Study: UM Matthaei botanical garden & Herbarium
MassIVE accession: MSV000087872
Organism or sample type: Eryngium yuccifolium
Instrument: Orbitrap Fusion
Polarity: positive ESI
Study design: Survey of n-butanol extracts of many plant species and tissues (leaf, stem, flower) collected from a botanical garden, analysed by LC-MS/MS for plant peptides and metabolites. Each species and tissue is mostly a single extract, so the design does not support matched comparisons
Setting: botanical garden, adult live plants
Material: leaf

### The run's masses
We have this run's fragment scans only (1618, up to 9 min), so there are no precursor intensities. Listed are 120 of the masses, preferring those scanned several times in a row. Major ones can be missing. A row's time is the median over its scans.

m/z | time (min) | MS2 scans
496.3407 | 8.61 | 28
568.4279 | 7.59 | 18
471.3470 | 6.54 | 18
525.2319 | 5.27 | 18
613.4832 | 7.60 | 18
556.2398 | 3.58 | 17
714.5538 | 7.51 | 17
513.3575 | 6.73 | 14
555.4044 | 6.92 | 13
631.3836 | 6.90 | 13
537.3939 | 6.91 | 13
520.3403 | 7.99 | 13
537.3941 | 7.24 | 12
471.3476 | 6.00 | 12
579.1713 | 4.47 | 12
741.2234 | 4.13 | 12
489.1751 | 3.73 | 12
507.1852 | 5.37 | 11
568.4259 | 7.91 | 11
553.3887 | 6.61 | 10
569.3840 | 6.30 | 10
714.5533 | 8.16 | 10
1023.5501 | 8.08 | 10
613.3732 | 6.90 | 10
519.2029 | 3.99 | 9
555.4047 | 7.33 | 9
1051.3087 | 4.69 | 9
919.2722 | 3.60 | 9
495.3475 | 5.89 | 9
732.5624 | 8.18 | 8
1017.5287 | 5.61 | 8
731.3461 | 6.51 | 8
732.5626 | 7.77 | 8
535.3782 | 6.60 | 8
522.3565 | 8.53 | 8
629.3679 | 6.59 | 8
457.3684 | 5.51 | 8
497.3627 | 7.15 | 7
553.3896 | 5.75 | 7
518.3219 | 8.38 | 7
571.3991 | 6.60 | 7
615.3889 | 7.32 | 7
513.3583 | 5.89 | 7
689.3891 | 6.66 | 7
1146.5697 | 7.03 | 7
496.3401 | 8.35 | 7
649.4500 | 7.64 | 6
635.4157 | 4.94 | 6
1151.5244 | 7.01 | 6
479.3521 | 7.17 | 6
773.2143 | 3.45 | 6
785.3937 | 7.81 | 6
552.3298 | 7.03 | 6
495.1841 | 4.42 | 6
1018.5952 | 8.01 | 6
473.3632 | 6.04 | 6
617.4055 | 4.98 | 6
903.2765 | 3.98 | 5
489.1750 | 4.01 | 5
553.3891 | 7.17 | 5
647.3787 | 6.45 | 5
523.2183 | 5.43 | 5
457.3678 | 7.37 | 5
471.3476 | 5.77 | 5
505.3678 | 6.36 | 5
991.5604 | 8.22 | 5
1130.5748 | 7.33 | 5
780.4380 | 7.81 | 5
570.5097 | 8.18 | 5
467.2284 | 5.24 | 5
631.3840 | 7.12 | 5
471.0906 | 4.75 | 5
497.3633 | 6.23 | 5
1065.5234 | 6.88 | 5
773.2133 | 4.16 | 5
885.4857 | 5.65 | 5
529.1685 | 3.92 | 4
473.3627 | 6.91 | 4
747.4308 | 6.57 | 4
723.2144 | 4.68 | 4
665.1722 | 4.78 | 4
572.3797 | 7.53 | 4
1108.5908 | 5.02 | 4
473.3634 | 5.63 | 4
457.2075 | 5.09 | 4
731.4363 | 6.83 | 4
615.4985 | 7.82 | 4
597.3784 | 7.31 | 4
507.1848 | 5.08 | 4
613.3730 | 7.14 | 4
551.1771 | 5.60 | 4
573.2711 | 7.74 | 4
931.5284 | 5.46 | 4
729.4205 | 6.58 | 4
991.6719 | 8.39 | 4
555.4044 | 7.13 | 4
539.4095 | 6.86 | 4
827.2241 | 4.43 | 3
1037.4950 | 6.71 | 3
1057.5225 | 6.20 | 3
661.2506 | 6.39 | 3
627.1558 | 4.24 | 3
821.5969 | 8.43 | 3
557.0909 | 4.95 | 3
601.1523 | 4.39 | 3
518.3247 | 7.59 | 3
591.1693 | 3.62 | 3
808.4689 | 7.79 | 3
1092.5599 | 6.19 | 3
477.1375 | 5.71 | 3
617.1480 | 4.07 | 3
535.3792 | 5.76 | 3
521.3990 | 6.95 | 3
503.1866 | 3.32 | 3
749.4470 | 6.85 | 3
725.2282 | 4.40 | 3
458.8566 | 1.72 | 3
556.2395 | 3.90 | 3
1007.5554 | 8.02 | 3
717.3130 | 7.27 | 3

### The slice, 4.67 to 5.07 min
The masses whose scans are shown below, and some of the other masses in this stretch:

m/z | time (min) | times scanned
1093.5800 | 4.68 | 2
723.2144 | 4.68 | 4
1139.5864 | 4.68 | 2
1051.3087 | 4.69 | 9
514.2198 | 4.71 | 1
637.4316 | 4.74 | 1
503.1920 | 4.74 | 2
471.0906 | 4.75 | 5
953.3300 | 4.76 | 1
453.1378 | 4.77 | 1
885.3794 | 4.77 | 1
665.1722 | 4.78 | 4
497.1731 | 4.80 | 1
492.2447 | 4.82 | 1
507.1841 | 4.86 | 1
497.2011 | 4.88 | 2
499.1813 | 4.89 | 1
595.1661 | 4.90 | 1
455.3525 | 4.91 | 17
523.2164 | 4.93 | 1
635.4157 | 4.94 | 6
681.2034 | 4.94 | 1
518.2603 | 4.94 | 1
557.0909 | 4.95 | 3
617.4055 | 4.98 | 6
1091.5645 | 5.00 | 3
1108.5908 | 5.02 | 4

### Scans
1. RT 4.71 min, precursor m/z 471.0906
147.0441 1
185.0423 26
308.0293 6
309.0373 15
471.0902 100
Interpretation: Likely Kaempferol-3-O-glucoside, O=c1c(OC2OC(CO)C(O)C(O)C2O)c(-c2ccc(O)cc2)oc2cc(O)cc(O)c12 or a close isomer (C21H20O11, [M+Na]+). Likely class: Flavonoids.
Assigned peaks: 147.0441 C9H7O2+; 185.0423 C6H10NaO5+; 308.0293 C15H9NaO6+•; 309.0373 C15H10NaO6+; 471.0902 precursor

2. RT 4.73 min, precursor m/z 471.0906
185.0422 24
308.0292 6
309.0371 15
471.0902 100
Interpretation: Likely Kaempferol-3-O-glucoside, O=c1c(OC2OC(CO)C(O)C(O)C2O)c(-c2ccc(O)cc2)oc2cc(O)cc(O)c12 or a close isomer (C21H20O11, [M+Na]+).
Assigned peaks: 185.0422 C6H10NaO5+; 308.0292 C15H9NaO6+•; 309.0371 C15H10NaO6+; 471.0902 precursor

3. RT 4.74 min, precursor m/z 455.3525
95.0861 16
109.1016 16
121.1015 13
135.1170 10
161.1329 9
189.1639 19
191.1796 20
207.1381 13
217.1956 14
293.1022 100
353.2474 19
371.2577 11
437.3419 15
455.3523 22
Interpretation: The ion is C30H47O3+. Likely class: Prenol lipids.
Assigned peaks: 95.0861 C7H11+; 109.1016 C8H13+; 121.1015 C9H13+; 135.1170 C10H15+; 161.1329 C12H17+; 189.1639 C14H21+; 191.1796 C14H23+; 207.1381 C13H19O2+; 217.1956 C16H25+; 353.2474 C24H33O2+; 437.3419 C30H45O2+; 455.3523 precursor

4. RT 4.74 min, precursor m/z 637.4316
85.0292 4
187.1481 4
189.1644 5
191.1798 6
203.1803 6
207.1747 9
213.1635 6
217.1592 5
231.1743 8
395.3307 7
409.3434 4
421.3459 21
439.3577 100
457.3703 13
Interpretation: Likely formula C36H60O9 ([M+H]+, ion C36H61O9+). Likely class: Prenol lipids.
Assigned peaks: 189.1644 C14H21+; 191.1798 C14H23+; 203.1803 C15H23+; 207.1747 C14H23O+; 213.1635 C16H21+; 217.1592 C15H21O+; 231.1743 C16H23O+; 395.3307 C28H43O+; 439.3577 C30H47O2+; 457.3703 C30H49O3+

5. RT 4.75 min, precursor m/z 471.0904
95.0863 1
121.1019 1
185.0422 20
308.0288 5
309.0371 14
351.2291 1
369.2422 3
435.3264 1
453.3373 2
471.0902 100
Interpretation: Likely Kaempferol-3-O-glucoside, O=c1c(OC2OC(CO)C(O)C(O)C2O)c(-c2ccc(O)cc2)oc2cc(O)cc(O)c12 or a close isomer (C21H20O11, [M+Na]+).
Assigned peaks: 185.0422 C6H10NaO5+; 309.0371 C15H10NaO6+; 471.0902 precursor

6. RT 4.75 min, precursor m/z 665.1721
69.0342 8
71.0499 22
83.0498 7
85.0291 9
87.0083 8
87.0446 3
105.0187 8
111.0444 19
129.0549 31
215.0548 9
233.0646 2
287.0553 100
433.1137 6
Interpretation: Level 3: related to the [M+H]+ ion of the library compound, CC(=O)OC1C(O)C(C)OC(Oc2c(-c3ccc(O)cc3)oc3cc(OC4OC(C)C(O)C(O)C4O)cc(O)c3c2=O)C1O, with +CO2 (+43.9898 Da). So [M+H]+ of C30H32O17. Likely change: a carboxyl group added. The link is tentative.
Assigned peaks: 69.0342 C4H5O+; 71.0499 C4H7O+; 83.0498 C5H7O+; 85.0291 C4H5O2+; 87.0083 C3H3O3+; 87.0446 C4H7O2+; 105.0187 C3H5O4+; 111.0444 C6H7O2+; 129.0549 C6H9O3+; 215.0548 C9H11O6+; 287.0553 C15H11O6+; 433.1137 C21H21O10+

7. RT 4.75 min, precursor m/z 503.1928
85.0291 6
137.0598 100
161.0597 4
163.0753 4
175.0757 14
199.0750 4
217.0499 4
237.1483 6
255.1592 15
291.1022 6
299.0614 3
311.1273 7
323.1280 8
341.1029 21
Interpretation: Likely Dehydrodiconiferyl alcohol 4-O-beta-D-glucopyranoside, COc1cc(C2Oc3c(OC)cc(C=CCO)cc3C2CO)ccc1OC1OC(CO)C(O)C(O)C1O or a close isomer (C26H32O11, [M+H-H2O]+).
Structure candidates for C26H32O11 [M+H-H2O]+, most likely first: 0.17 Dehydrodiconiferyl alcohol 4-O-beta-D-glucopyranoside, COc1cc(C2Oc3c(OC)cc(C=CCO)cc3C2CO)ccc1OC1OC(CO)C(O)C(O)C1O; 0.83 not listed
Assigned peaks: 85.0291 C4H5O2+; 137.0598 C8H9O2+; 161.0597 C10H9O2+; 163.0753 C10H11O2+; 175.0757 C11H11O2+; 217.0499 C12H9O4+; 237.1483 C14H21O3+; 255.1592 C14H23O4+; 291.1022 C19H15O3+; 323.1280 C20H19O4+; 341.1029 C19H17O6+

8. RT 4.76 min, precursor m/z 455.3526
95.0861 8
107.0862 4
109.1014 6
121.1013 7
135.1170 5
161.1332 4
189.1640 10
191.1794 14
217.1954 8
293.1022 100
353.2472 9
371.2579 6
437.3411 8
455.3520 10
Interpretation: The ion is C30H47O3+. Much of the strong signal is not assigned to this ion.

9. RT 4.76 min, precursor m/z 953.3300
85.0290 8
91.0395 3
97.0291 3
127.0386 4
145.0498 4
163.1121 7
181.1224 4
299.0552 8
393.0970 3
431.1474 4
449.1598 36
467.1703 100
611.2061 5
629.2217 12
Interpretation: Likely formula C44H56O23 ([M+H]+, ion C44H57O23+).
Assigned peaks: 85.0290 C4H5O2+; 127.0386 C6H7O3+; 163.1121 C11H15O+; 181.1224 C11H17O2+; 299.0552 C16H11O6+; 449.1598 C26H25O7+; 467.1703 C26H27O8+; 611.2061 C21H39O20+

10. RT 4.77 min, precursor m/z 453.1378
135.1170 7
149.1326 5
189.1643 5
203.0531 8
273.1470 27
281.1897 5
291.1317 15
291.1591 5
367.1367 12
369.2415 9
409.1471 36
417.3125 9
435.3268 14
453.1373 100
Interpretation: Tentative composition C19H26NaO11+.
Assigned peaks: 135.1170 C10H15+; 149.1326 C11H17+; 189.1643 C14H21+; 203.0531 C6H12NaO6+; 273.1470 C15H22NaO3+; 291.1591 C17H23O4+; 367.1367 C16H24NaO8+; 409.1471 C18H26NaO9+; 453.1373 precursor

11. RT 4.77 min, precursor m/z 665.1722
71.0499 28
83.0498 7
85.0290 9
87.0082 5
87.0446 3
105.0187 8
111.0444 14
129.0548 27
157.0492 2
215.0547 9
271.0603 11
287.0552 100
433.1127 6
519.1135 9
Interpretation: Likely formula C30H32O17 ([M+H]+, ion C30H33O17+).
Structure candidates for C30H32O17 [M+H]+, most likely first: 0.13 CC1OC(Oc2cc(O)c3c(=O)c(OC4OC(C)C(OC(=O)CC(=O)O)C(O)C4O)c(-c4ccc(O)cc4)oc3c2)C(O)C(O)C1O (in silico); 0.87 not listed
Assigned peaks: 71.0499 C4H7O+; 83.0498 C5H7O+; 85.0290 C4H5O2+; 87.0082 C3H3O3+; 105.0187 C3H5O4+; 111.0444 C6H7O2+; 129.0548 C6H9O3+; 215.0547 C9H11O6+; 271.0603 C15H11O5+; 287.0552 C15H11O6+; 433.1127 C21H21O10+; 519.1135 C24H23O13+

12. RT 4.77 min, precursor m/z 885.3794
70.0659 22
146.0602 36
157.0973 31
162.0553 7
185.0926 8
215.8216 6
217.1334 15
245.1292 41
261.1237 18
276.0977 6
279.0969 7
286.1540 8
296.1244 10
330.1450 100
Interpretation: By mass alone: 157.0973 C7H13N2O2+, 70.0659 C4H8N+. Commonly read as 70.0659 (proline immonium), though other structures fit. No formula scored well. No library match.

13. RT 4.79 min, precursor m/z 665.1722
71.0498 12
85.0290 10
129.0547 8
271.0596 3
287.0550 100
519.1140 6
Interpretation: Likely formula C30H32O17 ([M+H]+, ion C30H33O17+). Likely class: Flavonoids.
Structure candidates for C30H32O17 [M+H]+, most likely first: 0.13 CC1OC(Oc2cc(O)c3c(=O)c(OC4OC(C)C(OC(=O)CC(=O)O)C(O)C4O)c(-c4ccc(O)cc4)oc3c2)C(O)C(O)C1O (in silico); 0.87 not listed
Assigned peaks: 71.0498 C4H7O+; 85.0290 C4H5O2+; 129.0547 C6H9O3+; 287.0550 C15H11O6+; 519.1140 C24H23O13+

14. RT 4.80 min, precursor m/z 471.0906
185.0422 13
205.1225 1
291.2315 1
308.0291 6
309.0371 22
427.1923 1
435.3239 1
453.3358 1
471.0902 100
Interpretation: Likely Kaempferol-3-O-glucoside, O=c1c(OC2OC(CO)C(O)C(O)C2O)c(-c2ccc(O)cc2)oc2cc(O)cc(O)c12 or a close isomer (C21H20O11, [M+Na]+).
Assigned peaks: 185.0422 C6H10NaO5+; 308.0291 C15H9NaO6+•; 309.0371 C15H10NaO6+; 471.0902 precursor

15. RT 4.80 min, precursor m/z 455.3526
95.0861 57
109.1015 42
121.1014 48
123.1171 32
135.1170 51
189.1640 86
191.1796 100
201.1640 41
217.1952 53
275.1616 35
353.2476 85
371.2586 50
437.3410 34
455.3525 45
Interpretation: The ion is C30H47O3+. Likely class: Prenol lipids.
Assigned peaks: 95.0861 C7H11+; 109.1015 C8H13+; 121.1014 C9H13+; 123.1171 C9H15+; 135.1170 C10H15+; 189.1640 C14H21+; 191.1796 C14H23+; 201.1640 C15H21+; 217.1952 C16H25+; 353.2476 C24H33O2+; 371.2586 C24H35O3+; 455.3525 precursor

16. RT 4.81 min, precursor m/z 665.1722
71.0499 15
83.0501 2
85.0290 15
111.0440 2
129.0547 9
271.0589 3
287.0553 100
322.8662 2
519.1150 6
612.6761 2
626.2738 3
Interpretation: Likely formula C30H32O17 ([M+H]+, ion C30H33O17+).
Structure candidates for C30H32O17 [M+H]+, most likely first: 0.13 CC1OC(Oc2cc(O)c3c(=O)c(OC4OC(C)C(OC(=O)CC(=O)O)C(O)C4O)c(-c4ccc(O)cc4)oc3c2)C(O)C(O)C1O (in silico); 0.87 not listed
Assigned peaks: 71.0499 C4H7O+; 85.0290 C4H5O2+; 129.0547 C6H9O3+; 287.0553 C15H11O6+; 519.1150 C24H23O13+

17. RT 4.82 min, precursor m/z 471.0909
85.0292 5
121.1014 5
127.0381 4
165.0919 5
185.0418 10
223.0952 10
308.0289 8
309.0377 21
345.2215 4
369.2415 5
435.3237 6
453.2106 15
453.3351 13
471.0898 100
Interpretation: Likely formula C21H20O11 ([M+Na]+, ion C21H20NaO11+).

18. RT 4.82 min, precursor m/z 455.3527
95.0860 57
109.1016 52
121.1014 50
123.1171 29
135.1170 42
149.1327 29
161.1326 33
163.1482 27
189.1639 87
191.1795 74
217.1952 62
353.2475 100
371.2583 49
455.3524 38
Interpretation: The ion is C30H47O3+.
Assigned peaks: 95.0860 C7H11+; 109.1016 C8H13+; 121.1014 C9H13+; 123.1171 C9H15+; 135.1170 C10H15+; 149.1327 C11H17+; 161.1326 C12H17+; 163.1482 C12H19+; 189.1639 C14H21+; 191.1795 C14H23+; 217.1952 C16H25+; 353.2475 C24H33O2+; 371.2583 C24H35O3+; 455.3524 precursor

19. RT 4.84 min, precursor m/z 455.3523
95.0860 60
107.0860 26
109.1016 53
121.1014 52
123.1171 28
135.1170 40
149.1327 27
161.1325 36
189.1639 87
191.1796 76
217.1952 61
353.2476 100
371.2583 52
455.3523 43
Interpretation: The ion is C30H47O3+. Likely class: Prenol lipids.
Assigned peaks: 95.0860 C7H11+; 107.0860 C8H11+; 109.1016 C8H13+; 121.1014 C9H13+; 123.1171 C9H15+; 135.1170 C10H15+; 149.1327 C11H17+; 161.1325 C12H17+; 189.1639 C14H21+; 191.1796 C14H23+; 217.1952 C16H25+; 353.2476 C24H33O2+; 371.2583 C24H35O3+; 455.3523 precursor

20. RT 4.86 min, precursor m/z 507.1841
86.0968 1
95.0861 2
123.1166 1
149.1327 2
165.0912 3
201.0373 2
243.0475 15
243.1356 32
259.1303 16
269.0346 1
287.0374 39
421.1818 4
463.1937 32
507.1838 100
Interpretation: Likely formula C23H32O11 ([M+Na]+, ion C23H32NaO11+).
Assigned peaks: 95.0861 C7H11+; 165.0912 C10H13O2+; 201.0373 C6H10NaO6+; 243.0475 C8H12NaO7+; 243.1356 C14H20NaO2+; 259.1303 C14H20NaO3+; 287.0374 C9H12NaO9+; 463.1937 C22H32NaO9+; 507.1838 precursor

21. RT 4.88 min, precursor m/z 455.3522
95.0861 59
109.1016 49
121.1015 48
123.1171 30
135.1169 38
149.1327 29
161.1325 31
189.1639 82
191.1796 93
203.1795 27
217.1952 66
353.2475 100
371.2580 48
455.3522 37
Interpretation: The ion is C30H47O3+.
Assigned peaks: 95.0861 C7H11+; 109.1016 C8H13+; 121.1015 C9H13+; 123.1171 C9H15+; 135.1169 C10H15+; 149.1327 C11H17+; 161.1325 C12H17+; 189.1639 C14H21+; 191.1796 C14H23+; 203.1795 C15H23+; 217.1952 C16H25+; 353.2475 C24H33O2+; 371.2580 C24H35O3+; 455.3522 precursor

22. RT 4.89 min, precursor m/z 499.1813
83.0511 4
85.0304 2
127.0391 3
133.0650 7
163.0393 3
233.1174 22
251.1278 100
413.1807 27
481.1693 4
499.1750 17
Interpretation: Likely formula C23H30O12 ([M+H]+, ion C23H31O12+).
Assigned peaks: 133.0650 C9H9O+; 233.1174 C14H17O3+; 251.1278 C14H19O4+; 413.1807 C20H29O9+

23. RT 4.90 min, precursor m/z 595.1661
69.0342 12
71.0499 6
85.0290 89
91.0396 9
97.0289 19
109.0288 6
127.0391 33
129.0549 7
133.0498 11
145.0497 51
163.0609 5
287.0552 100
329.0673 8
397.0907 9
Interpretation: C27H30O15, [M+H]+: Kaempferol-3-O-glucosyl(1-2)rhamnoside or an isomer (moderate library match). c1c(O)cc2oc(-c3ccc(O)cc3)c(OC3OC(C)C(O)C(O)C3OC3OC(CO)C(O)C(O)C3O)c(=O)c2c1O Could also be Kaempferol-7-O-neohesperidoside (CC1OC(OC2C(Oc3c(-c4ccc(O)cc4)oc4cc(O)cc(O)c4c3=O)OC(CO)C(O)C2O)C(O)C(O)C1O).
Assigned peaks: 69.0342 C4H5O+; 71.0499 C4H7O+; 85.0290 C4H5O2+; 97.0289 C5H5O2+; 127.0391 C6H7O3+; 129.0549 C6H9O3+; 145.0497 C6H9O4+; 163.0609 C6H11O5+; 287.0552 C15H11O6+; 329.0673 C17H13O7+

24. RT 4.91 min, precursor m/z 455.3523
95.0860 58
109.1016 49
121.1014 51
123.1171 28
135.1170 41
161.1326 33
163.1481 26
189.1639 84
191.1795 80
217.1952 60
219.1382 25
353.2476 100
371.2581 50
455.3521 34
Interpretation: The ion is C30H47O3+.
Assigned peaks: 95.0860 C7H11+; 109.1016 C8H13+; 121.1014 C9H13+; 123.1171 C9H15+; 135.1170 C10H15+; 161.1326 C12H17+; 163.1481 C12H19+; 189.1639 C14H21+; 191.1795 C14H23+; 217.1952 C16H25+; 219.1382 C14H19O2+; 353.2476 C24H33O2+; 371.2581 C24H35O3+; 455.3521 precursor

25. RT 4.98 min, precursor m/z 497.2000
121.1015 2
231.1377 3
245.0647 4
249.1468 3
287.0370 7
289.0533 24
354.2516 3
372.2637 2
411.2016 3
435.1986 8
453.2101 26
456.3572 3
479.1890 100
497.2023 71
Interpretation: Tentative composition C24H33O11+. Possibly formed in the source.

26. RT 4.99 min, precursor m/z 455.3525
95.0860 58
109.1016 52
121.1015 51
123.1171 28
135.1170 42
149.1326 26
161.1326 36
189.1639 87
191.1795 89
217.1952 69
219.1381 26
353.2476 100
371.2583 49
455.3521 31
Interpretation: The ion is C30H47O3+.
Assigned peaks: 95.0860 C7H11+; 109.1016 C8H13+; 121.1015 C9H13+; 123.1171 C9H15+; 135.1170 C10H15+; 149.1326 C11H17+; 161.1326 C12H17+; 189.1639 C14H21+; 191.1795 C14H23+; 217.1952 C16H25+; 219.1381 C14H19O2+; 353.2476 C24H33O2+; 371.2583 C24H35O3+; 455.3521 precursor

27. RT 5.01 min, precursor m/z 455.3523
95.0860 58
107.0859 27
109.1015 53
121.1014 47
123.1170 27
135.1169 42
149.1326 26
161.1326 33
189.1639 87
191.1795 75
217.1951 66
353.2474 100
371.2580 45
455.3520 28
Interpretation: The ion is C30H47O3+.
Assigned peaks: 95.0860 C7H11+; 107.0859 C8H11+; 109.1015 C8H13+; 121.1014 C9H13+; 123.1170 C9H15+; 135.1169 C10H15+; 149.1326 C11H17+; 161.1326 C12H17+; 189.1639 C14H21+; 191.1795 C14H23+; 217.1951 C16H25+; 353.2474 C24H33O2+; 371.2580 C24H35O3+; 455.3520 precursor

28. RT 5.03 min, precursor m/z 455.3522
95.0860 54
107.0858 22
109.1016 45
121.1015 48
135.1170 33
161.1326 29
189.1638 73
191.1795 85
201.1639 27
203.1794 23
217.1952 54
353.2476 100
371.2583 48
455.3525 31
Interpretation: The ion is C30H47O3+.
Assigned peaks: 95.0860 C7H11+; 107.0858 C8H11+; 109.1016 C8H13+; 121.1015 C9H13+; 135.1170 C10H15+; 161.1326 C12H17+; 189.1638 C14H21+; 191.1795 C14H23+; 201.1639 C15H21+; 203.1794 C15H23+; 217.1952 C16H25+; 353.2476 C24H33O2+; 371.2583 C24H35O3+; 455.3525 precursor

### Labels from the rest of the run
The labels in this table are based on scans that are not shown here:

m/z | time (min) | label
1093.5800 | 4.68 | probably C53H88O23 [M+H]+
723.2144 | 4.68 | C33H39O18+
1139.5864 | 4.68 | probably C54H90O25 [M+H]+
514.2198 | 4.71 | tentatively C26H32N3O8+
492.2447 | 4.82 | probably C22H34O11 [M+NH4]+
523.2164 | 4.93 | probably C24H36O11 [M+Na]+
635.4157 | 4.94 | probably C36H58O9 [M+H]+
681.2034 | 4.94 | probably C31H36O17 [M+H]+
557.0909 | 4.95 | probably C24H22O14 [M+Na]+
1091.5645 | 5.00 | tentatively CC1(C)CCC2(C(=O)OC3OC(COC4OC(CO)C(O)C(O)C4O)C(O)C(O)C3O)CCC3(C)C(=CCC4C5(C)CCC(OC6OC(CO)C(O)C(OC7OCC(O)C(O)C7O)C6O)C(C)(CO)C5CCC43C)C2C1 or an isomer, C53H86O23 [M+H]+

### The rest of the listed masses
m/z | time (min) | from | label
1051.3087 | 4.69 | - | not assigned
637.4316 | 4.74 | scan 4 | probably C36H60O9 [M+H]+
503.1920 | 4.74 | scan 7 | likely Dehydrodiconiferyl alcohol 4-O-beta-D-glucopyranoside or an isomer, C26H32O11 [M+H-H2O]+
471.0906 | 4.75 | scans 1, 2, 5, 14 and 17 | likely Kaempferol-3-O-glucoside or an isomer, C21H20O11 [M+Na]+
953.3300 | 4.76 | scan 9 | probably C44H56O23 [M+H]+
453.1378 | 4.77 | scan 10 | tentatively C19H26NaO11+
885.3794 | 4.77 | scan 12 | not assigned
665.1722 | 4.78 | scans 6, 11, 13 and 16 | probably C30H32O17 [M+H]+
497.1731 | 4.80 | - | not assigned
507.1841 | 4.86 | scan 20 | probably C23H32O11 [M+Na]+
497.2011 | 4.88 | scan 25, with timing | tentatively C24H33O11+, though it may just be [M+Na]+ of the molecule that gives 492.2447 (C22H34O11)
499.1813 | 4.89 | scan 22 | probably C23H30O12 [M+H]+
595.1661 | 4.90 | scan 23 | tentatively Kaempferol-3-O-glucosyl(1-2)rhamnoside or an isomer, C27H30O15 [M+H]+
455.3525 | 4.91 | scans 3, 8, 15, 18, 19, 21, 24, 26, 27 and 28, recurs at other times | C30H47O3+ (perhaps background, or a peak's tail)
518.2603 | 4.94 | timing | probably [M+NH4]+ of the molecule that gives 523.2164 (C24H36O11)
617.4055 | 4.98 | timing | probably [M+H-H2O]+ of the molecule that gives 635.4157 (C36H58O9)
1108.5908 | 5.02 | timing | probably [M+NH4]+ of the molecule that gives 1091.5645 (C53H86O23)

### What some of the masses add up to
- At 4.93 min, 2 masses probably come from one molecule, C24H36O11: 523.2164 [M+Na]+ and 518.2603 [M+NH4]+.
- At 4.94 min, 2 masses probably come from one molecule, C36H58O9: 635.4157 [M+H]+ and 617.4055 [M+H-H2O]+.
- At 5.00 min, 2 masses probably come from one molecule, tentatively CC1(C)CCC2(C(=O)OC3OC(COC4OC(CO)C(O)C(O)C4O)C(O)C(O)C3O)CCC3(C)C(=CCC4C5(C)CCC(OC6OC(CO)C(O)C(OC7OCC(O)C(O)C7O)C6O)C(C)(CO)C5CCC43C)C2C1 or an isomer (C53H86O23): 1091.5645 [M+H]+ and 1108.5908 [M+NH4]+.